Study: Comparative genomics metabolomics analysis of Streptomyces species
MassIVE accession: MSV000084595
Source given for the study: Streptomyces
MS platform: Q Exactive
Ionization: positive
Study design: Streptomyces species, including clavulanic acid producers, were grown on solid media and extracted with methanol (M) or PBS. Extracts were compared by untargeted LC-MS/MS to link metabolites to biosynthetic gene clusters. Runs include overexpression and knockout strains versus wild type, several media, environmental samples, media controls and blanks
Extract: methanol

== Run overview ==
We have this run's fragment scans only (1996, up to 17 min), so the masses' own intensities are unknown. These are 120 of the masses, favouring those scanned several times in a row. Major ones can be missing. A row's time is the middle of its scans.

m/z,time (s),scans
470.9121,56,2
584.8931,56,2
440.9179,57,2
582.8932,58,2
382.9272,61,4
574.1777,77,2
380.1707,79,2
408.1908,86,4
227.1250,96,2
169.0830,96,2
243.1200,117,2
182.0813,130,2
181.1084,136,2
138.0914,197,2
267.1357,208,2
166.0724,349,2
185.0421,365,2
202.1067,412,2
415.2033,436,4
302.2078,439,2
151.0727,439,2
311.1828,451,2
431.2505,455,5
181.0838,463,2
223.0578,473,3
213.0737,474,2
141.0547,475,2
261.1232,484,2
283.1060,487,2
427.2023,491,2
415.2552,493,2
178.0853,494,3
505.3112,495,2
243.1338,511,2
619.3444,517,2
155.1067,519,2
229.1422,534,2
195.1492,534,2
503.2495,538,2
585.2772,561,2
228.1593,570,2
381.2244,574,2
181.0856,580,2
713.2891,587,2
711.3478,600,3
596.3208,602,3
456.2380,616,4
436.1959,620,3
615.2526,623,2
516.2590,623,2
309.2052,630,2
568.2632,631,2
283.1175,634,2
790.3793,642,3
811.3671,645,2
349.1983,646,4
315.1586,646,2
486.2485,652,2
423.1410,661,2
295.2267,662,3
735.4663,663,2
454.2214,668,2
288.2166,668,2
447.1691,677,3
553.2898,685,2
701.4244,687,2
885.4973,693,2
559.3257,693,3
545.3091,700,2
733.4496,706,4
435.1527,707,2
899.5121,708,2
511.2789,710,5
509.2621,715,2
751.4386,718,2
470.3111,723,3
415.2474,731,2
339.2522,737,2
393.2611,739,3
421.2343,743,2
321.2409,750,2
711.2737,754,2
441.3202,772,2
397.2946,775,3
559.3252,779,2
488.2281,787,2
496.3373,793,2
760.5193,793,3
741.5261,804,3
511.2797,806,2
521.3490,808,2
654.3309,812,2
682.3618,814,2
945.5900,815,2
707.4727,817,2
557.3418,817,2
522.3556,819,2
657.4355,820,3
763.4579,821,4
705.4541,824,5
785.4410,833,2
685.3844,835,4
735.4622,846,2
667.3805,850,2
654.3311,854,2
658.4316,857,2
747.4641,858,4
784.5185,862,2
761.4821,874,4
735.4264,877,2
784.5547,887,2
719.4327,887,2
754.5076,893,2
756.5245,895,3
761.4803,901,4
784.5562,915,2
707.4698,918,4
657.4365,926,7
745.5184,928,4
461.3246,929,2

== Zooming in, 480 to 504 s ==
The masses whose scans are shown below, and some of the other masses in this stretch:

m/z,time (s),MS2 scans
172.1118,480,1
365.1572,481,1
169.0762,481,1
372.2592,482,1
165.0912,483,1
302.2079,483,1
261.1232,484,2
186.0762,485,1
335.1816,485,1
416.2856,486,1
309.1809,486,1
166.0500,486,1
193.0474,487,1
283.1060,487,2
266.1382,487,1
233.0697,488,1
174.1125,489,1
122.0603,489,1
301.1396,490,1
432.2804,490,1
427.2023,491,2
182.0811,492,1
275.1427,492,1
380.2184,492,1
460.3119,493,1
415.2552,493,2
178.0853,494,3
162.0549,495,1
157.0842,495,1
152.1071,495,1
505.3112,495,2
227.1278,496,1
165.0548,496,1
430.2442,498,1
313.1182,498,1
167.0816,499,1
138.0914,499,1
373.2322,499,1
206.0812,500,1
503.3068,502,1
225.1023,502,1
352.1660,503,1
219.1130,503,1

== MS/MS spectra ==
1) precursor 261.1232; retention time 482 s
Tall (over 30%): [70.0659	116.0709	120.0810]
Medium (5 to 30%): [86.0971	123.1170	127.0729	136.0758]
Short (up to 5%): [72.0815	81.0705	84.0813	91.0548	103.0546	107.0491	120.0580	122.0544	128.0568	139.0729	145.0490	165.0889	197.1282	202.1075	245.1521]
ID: [M+H]+ of C14H16N2O3; probably cyclo(tyrosyl-prolyl), O=C1NC(Cc2ccc(O)cc2)C(=O)N2CCCC12 or a near isomer. Confidence 0.71. Likely class: Carboxylic acids and derivatives.
Peak formulas, by exact mass: 70.0659 C4H8N+ | 81.0705 C6H9+ | 86.0971 C5H12N+ | 116.0709 C5H10NO2+ | 120.0810 C8H10N+ | 136.0758 C8H10NO+

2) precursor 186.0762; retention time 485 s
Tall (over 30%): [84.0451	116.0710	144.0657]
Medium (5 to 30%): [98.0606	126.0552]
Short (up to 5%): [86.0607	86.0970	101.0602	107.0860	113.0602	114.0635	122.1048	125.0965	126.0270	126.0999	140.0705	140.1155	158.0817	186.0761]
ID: The ion is C8H12NO4+. Confidence 1.00. Likely class: Carboxylic acids and derivatives.
Peak formulas, by exact mass: 84.0451 C4H6NO+ | 98.0606 C5H8NO+ | 116.0710 C5H10NO2+ | 126.0552 C6H8NO2+ | 144.0657 C6H10NO3+ | 186.0761 C8H12NO4+ (precursor)
Structure candidates, most likely first: N2-Acetyl-aminoadipate, CC(=O)NC(CCCC(=O)O)C(=O)O as [M+H-H2O]+ (0.06) | methyl 1-acetyl-5-oxopyrrolidine-2-carboxylate, COC(=O)C1CCC(=O)N1C(C)=O as [M+H]+ (0.04) | none of these (0.90)

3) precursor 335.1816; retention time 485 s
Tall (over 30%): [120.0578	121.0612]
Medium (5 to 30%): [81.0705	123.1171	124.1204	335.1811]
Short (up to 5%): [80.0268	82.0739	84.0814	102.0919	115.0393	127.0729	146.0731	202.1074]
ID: Ion formula probably C16H29ClNO4+. What was isolated is the M+1 isotope of that ion. Confidence 0.59.

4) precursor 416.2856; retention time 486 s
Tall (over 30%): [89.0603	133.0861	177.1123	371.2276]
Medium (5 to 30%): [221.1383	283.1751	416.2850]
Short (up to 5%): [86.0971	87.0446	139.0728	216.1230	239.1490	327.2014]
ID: C18H42NO9+; most likely C18H38O9 as [M+NH4]+. No structure assigned. Confidence 0.84. Likely class: Organooxygen compounds.
Peak formulas, by exact mass: 89.0603 C4H9O2+ | 133.0861 C6H13O3+ | 177.1123 C8H17O4+ | 221.1383 C10H21O5+ | 283.1751 C12H27O7+ | 327.2014 C14H31O8+ | 371.2276 C16H35O9+ | 416.2850 C18H42NO9+ (precursor)
Structure candidates for C18H38O9 [M+NH4]+, most likely first: 3,6,9,12,15,18,21,24-octaoxahexacosan-1-ol, CCOCCOCCOCCOCCOCCOCCOCCOCCO (0.41) | none of these (0.59)

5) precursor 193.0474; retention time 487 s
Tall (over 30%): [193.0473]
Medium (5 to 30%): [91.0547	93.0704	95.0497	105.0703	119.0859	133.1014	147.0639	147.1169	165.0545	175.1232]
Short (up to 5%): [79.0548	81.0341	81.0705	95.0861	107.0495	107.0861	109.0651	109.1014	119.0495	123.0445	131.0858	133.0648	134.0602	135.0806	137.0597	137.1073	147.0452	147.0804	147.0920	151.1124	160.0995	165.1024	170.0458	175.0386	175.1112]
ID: Small ions: 123.0445 C7H7O2+, 109.0651 C7H9O+, 107.0495 C7H7O+, 95.0497 C6H7O+, 93.0704 C7H9+, 91.0547 C7H7+, 81.0705 C6H9+, 81.0341 C5H5O+, 79.0548 C6H7+. Possible markers: 91.0547 (benzyl or tropylium).

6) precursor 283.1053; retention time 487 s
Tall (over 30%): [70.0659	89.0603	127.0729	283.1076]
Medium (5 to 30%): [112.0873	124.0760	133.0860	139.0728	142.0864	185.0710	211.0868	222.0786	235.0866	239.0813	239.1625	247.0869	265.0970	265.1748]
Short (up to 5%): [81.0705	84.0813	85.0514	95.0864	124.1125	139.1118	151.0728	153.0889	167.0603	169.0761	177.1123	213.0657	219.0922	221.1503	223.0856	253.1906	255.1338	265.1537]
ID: Elutes with scan 1, and the two masses fit one molecule, C14H16N2O3, as [M+H]+ there and [M+Na]+ here. From this scan alone: Losses from the precursor: C2H8NO4P to 142.0864. Small ions: 142.0864 C7H12NO2+, 133.0860 C6H13O3+, 124.0760 C7H10NO+, 112.0873 C5H10N3+, 89.0603 C4H9O2+, 84.0813 C5H10N+, 81.0705 C6H9+. Possible markers: 133.0860 (polyethylene glycol unit), 89.0603 (polyethylene glycol unit).

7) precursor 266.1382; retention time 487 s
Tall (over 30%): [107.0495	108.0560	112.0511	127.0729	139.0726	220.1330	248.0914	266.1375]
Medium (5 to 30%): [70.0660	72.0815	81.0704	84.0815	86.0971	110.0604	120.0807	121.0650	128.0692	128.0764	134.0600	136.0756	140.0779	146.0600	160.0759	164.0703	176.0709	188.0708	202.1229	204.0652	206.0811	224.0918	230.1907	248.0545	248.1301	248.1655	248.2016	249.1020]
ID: Losses from the precursor: C3H6 to 224.0918, CH2O2 to 220.1330, CH2O2 + H2O to 202.1229, C6H10O4 to 120.0807. Small ions: 136.0756 C8H10NO+, 121.0650 C8H9O+, 120.0807 C8H10N+, 110.0604 C6H8NO+, 108.0560 C5H6N3+, 107.0495 C7H7O+, 86.0971 C5H12N+, 84.0815 C5H10N+, 81.0704 C6H9+, 72.0815 C4H10N+. Possible markers: 120.0807 (phenylalanine immonium), 86.0971 (leucine or isoleucine immonium).

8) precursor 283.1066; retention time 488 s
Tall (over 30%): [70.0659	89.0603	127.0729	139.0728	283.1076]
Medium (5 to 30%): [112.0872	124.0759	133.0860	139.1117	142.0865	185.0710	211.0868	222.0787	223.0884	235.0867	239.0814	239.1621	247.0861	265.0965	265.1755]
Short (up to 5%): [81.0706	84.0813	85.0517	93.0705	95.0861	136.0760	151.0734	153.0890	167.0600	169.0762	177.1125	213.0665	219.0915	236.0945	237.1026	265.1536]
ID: Elutes with scan 1, and together they fit one molecule, C14H16N2O3, as [M+H]+ there and [M+Na]+ here. Going by this scan only: Ion formula probably C16H15N2O3+. This scan alone may not settle the call.

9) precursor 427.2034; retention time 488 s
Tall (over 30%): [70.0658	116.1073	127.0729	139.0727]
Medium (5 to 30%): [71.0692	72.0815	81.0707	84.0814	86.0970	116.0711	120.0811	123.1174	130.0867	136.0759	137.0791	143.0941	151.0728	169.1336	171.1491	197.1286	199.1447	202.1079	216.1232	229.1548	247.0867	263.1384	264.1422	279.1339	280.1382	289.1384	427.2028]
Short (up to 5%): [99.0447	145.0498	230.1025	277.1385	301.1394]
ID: Small ions: 171.1491 C9H19N2O+, 169.1336 C9H17N2O+, 136.0759 C8H10NO+, 130.0867 C6H12NO2+, 123.1174 C9H15+, 120.0811 C8H10N+, 116.1073 C6H14NO+, 116.0711 C5H10NO2+, 86.0970 C5H12N+, 84.0814 C5H10N+, 72.0815 C4H10N+. Possible markers: 86.0970 (leucine or isoleucine immonium), 84.0814 (lysine or pipecolate immonium).

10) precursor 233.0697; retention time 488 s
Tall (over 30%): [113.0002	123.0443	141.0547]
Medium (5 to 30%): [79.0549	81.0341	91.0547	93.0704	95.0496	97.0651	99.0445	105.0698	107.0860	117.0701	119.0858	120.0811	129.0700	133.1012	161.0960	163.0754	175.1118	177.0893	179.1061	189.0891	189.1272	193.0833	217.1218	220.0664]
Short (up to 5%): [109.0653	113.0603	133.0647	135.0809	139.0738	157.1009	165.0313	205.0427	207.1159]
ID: Small ions: 141.0547 C7H9O3+, 129.0700 C10H9+, 123.0443 C7H7O2+, 120.0811 C8H10N+, 117.0701 C9H9+, 99.0445 C5H7O2+, 97.0651 C6H9O+, 95.0496 C6H7O+, 93.0704 C7H9+, 91.0547 C7H7+, 81.0341 C5H5O+, 79.0549 C6H7+.

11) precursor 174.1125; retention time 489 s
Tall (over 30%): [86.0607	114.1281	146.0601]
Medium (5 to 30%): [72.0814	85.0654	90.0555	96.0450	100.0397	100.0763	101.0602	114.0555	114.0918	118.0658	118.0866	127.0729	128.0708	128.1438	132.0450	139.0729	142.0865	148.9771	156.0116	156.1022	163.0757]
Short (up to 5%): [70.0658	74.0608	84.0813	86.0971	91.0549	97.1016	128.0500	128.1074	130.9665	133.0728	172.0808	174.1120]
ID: C8H16NO3+; most likely C8H15NO3 as [M+H]+. No structure assigned. Confidence 0.95. Likely class: Carboxylic acids and derivatives.
Peak formulas, by exact mass: 70.0658 C4H8N+ | 72.0814 C4H10N+ | 85.0654 C5H9O+ | 86.0607 C4H8NO+ | 90.0555 C3H8NO2+ | 96.0450 C5H6NO+ | 100.0397 C4H6NO2+ | 100.0763 C5H10NO+ | 101.0602 C5H9O2+ | 114.0555 C5H8NO2+ | 114.0918 C6H12NO+ | 118.0866 C5H12NO2+ | 128.0708 C6H10NO2+ | 142.0865 C7H12NO2+ | 156.1022 C8H14NO2+ | 174.1120 C8H16NO3+ (precursor)

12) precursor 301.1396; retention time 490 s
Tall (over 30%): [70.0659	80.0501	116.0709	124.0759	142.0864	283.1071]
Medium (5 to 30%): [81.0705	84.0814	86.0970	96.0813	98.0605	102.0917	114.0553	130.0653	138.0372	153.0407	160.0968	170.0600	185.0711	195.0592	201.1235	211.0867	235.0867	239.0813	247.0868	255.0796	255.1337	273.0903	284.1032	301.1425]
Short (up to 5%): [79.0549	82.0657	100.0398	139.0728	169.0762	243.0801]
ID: C13H21N2O6+; most likely C13H20N2O6 as [M+H]+. No structure assigned. Confidence 0.89.
Peak formulas, by exact mass: 70.0659 C4H8N+ | 79.0549 C6H7+ | 80.0501 C5H6N+ | 81.0705 C6H9+ | 82.0657 C5H8N+ | 84.0814 C5H10N+ | 86.0970 C5H12N+ | 96.0813 C6H10N+ | 98.0605 C5H8NO+ | 100.0398 C4H6NO2+ | 102.0917 C5H12NO+ | 114.0553 C5H8NO2+ | 116.0709 C5H10NO2+ | 124.0759 C7H10NO+ | 130.0653 C9H8N+ | 142.0864 C7H12NO2+ | 160.0968 C7H14NO3+ | 170.0600 C11H8NO+ | 185.0711 C11H9N2O+ | 201.1235 C9H17N2O3+ | 211.0867 C13H11N2O+ | 255.1337 C12H19N2O4+ | 301.1425 C13H21N2O6+ (precursor)

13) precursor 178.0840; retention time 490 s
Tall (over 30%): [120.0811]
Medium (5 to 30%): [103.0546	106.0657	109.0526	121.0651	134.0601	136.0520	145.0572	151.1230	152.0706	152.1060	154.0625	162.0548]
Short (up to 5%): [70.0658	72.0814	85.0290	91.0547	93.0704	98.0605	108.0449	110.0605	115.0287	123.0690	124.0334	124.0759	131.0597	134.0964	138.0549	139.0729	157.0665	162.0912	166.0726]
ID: Small ions: 106.0657 C7H8N+.

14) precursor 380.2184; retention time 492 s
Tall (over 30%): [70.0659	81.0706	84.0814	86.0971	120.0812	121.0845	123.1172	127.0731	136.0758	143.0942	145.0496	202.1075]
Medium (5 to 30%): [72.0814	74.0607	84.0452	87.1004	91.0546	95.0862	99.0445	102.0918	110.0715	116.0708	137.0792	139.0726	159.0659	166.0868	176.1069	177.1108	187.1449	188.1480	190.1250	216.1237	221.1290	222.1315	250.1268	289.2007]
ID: Tentatively Leu-Thr-Phe, CC(C)CC(N)C(=O)NC(C(=O)NC(Cc1ccccc1)C(=O)O)C(C)O or a related isomer (C19H29N3O5, [M+H]+). This scan alone may not settle the call. Confidence 0.51.
Peak formulas, by exact mass: 70.0659 C4H8N+ | 72.0814 C4H10N+ | 74.0607 C3H8NO+ | 81.0706 C6H9+ | 84.0452 C4H6NO+ | 84.0814 C5H10N+ | 86.0971 C5H12N+ | 91.0546 C7H7+ | 95.0862 C7H11+ | 99.0445 C5H7O2+ | 102.0918 C5H12NO+ | 110.0715 C5H8N3+ | 116.0708 C5H10NO2+ | 120.0812 C8H10N+ | 123.1172 C9H15+ | 136.0758 C8H10NO+ | 139.0726 C3H11N2O4+ | 145.0496 C6H9O4+ | 159.0659 C7H11O4+ | 166.0868 C9H12NO2+ | 176.1069 C11H14NO+ | 187.1449 C9H19N2O2+ | 202.1075 C9H16NO4+ | 216.1237 C10H18NO4+ | 221.1290 C12H17N2O2+

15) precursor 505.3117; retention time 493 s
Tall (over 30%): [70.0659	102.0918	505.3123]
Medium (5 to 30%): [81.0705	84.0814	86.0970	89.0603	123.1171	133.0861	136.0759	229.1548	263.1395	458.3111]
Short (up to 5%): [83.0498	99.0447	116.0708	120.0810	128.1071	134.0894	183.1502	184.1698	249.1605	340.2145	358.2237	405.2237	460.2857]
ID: Small ions: 136.0759 C8H10NO+, 133.0861 C6H13O3+, 123.1171 C9H15+, 102.0918 C5H12NO+, 89.0603 C4H9O2+, 86.0970 C5H12N+, 84.0814 C5H10N+, 81.0705 C6H9+. Possible markers: 86.0970 (leucine or isoleucine immonium).

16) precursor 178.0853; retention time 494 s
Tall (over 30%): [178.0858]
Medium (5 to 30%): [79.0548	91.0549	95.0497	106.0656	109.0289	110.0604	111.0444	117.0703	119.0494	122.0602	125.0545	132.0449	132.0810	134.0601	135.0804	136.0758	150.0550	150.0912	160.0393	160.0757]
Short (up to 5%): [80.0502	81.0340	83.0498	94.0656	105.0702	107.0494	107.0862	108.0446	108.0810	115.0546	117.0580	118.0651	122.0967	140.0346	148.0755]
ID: Ion formula probably C10H12NO2+. Confidence 0.78.
Peak formulas, by exact mass: 79.0548 C6H7+ | 80.0502 C5H6N+ | 81.0340 C5H5O+ | 83.0498 C5H7O+ | 91.0549 C7H7+ | 94.0656 C6H8N+ | 95.0497 C6H7O+ | 105.0702 C8H9+ | 106.0656 C7H8N+ | 107.0494 C7H7O+ | 107.0862 C8H11+ | 108.0446 C6H6NO+ | 108.0810 C7H10N+ | 109.0289 C6H5O2+ | 110.0604 C6H8NO+ | 111.0444 C6H7O2+ | 115.0546 C9H7+ | 117.0703 C9H9+ | 118.0651 C8H8N+ | 119.0494 C8H7O+ | 122.0602 C7H8NO+ | 122.0967 C8H12N+ | 132.0449 C8H6NO+ | 132.0810 C9H10N+ | 134.0601 C8H8NO+ | 135.0804 C9H11O+ | 136.0758 C8H10NO+ | 148.0755 C9H10NO+ | 150.0550 C8H8NO2+ | 150.0912 C9H12NO+ | 160.0757 C10H10NO+ | 178.0858 C10H12NO2+ (precursor)

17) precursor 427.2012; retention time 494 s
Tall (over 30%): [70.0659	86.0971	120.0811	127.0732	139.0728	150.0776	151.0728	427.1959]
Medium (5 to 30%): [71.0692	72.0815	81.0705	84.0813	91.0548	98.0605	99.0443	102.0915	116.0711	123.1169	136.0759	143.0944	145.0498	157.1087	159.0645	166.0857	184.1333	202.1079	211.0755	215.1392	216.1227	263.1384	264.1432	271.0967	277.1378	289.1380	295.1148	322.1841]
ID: Small ions: 157.1087 C6H13N4O+, 150.0776 C6H8N5+, 145.0498 C6H9O4+, 136.0759 C8H10NO+, 123.1169 C9H15+, 120.0811 C8H10N+, 116.0711 C5H10NO2+, 102.0915 C5H12NO+, 99.0443 C5H7O2+, 98.0605 C5H8NO+, 91.0548 C7H7+, 86.0971 C5H12N+, 84.0813 C5H10N+, 81.0705 C6H9+. Possible markers: 120.0811 (phenylalanine immonium), 86.0971 (leucine or isoleucine immonium), 84.0813 (lysine or pipecolate immonium).

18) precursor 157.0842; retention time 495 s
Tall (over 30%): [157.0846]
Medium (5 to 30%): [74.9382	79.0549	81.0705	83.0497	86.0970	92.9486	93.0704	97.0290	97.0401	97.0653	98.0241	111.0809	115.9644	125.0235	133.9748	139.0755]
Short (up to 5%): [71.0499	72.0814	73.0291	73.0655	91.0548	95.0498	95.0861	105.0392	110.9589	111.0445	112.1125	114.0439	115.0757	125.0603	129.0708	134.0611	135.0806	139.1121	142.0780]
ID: Small ions: 115.0757 C6H11O2+, 111.0445 C6H7O2+, 98.0241 C4H4NO2+, 97.0401 C4H5N2O+, 97.0290 C5H5O2+, 83.0497 C5H7O+.

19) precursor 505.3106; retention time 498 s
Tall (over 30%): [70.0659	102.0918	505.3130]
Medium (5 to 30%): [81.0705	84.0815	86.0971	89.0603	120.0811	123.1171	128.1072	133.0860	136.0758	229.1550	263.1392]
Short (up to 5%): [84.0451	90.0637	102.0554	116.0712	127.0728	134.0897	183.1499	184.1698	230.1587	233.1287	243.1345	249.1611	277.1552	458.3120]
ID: Small ions: 136.0758 C8H10NO+, 133.0860 C6H13O3+, 128.1072 C7H14NO+, 123.1171 C9H15+, 120.0811 C8H10N+, 102.0918 C5H12NO+, 89.0603 C4H9O2+, 86.0971 C5H12N+, 84.0815 C5H10N+, 81.0705 C6H9+. Possible markers: 86.0971 (leucine or isoleucine immonium).

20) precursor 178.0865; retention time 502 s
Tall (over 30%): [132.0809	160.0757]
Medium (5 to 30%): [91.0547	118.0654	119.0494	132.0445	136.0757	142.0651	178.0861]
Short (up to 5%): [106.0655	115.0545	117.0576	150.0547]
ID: C10H12NO2+; most likely C10H11NO2 as [M+H]+. No structure assigned. Confidence 0.89.
Peak formulas, by exact mass: 91.0547 C7H7+ | 115.0545 C9H7+ | 118.0654 C8H8N+ | 119.0494 C8H7O+ | 132.0445 C8H6NO+ | 132.0809 C9H10N+ | 136.0757 C8H10NO+ | 142.0651 C10H8N+ | 160.0757 C10H10NO+ | 178.0861 C10H12NO2+ (precursor)
Structure candidates for C10H11NO2 [M+H]+, most likely first: 3-(2-hydroxyethyl)-1,3-dihydroindol-2-one, O=C1Nc2ccccc2C1CCO (0.09) | 3-hydroxy-1,3,4,5-tetrahydro-1-benzazepin-2-one, O=C1Nc2ccccc2CCC1O (0.08) | 3a-Hydroxyfuroindoline, OC12CCOC1Nc1ccccc12 (0.04) | CC1c2ccccc2NC(=O)C1O (in silico) (0.03) | none of these (0.76)

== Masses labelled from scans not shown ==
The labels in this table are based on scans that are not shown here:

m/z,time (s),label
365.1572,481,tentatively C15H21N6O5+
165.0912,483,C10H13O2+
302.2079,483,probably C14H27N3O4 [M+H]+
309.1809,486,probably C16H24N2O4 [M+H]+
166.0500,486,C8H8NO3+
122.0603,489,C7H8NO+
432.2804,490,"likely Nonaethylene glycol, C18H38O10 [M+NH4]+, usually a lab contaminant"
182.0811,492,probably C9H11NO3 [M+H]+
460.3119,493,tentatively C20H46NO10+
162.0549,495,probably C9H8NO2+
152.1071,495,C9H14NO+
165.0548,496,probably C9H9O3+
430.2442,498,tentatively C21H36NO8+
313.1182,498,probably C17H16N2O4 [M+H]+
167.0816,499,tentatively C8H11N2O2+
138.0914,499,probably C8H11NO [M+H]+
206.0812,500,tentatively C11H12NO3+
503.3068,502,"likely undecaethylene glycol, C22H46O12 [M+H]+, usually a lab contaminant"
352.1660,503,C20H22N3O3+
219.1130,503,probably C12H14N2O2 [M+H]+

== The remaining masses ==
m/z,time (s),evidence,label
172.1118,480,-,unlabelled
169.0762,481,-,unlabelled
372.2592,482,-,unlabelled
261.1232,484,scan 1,"likely cyclo(tyrosyl-prolyl) or an isomer, C14H16N2O3 [M+H]+"
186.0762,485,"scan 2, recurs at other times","C8H12NO4+ (perhaps background, or a peak's tail)"
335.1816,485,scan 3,perhaps an isotope peak of C16H29ClNO4+
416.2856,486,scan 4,probably C18H38O9 [M+NH4]+
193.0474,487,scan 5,unlabelled
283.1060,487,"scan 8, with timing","tentatively C16H15N2O3+, though it may just be [M+Na]+ of the molecule that gives 261.1232 (likely cyclo(tyrosyl-prolyl) or an isomer)"
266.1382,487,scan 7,unlabelled
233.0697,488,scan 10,unlabelled
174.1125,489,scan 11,probably C8H15NO3 [M+H]+
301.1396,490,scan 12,probably C13H20N2O6 [M+H]+
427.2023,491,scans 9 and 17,unlabelled
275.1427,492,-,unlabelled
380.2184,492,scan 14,"tentatively Leu-Thr-Phe or an isomer, C19H29N3O5 [M+H]+"
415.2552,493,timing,"probably [M+H]+ of the molecule that gives 432.2804 (likely Nonaethylene glycol), usually a lab contaminant"
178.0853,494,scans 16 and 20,probably C10H11NO2 [M+H]+
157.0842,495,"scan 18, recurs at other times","unlabelled (perhaps background, or a peak's tail)"
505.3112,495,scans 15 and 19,unlabelled
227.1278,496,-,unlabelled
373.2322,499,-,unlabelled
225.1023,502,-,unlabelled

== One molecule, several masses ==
- At 490 s, 2 masses probably come from one molecule, likely Nonaethylene glycol (C18H38O10), usually a lab contaminant: 432.2804 [M+NH4]+ and 415.2552 [M+H]+.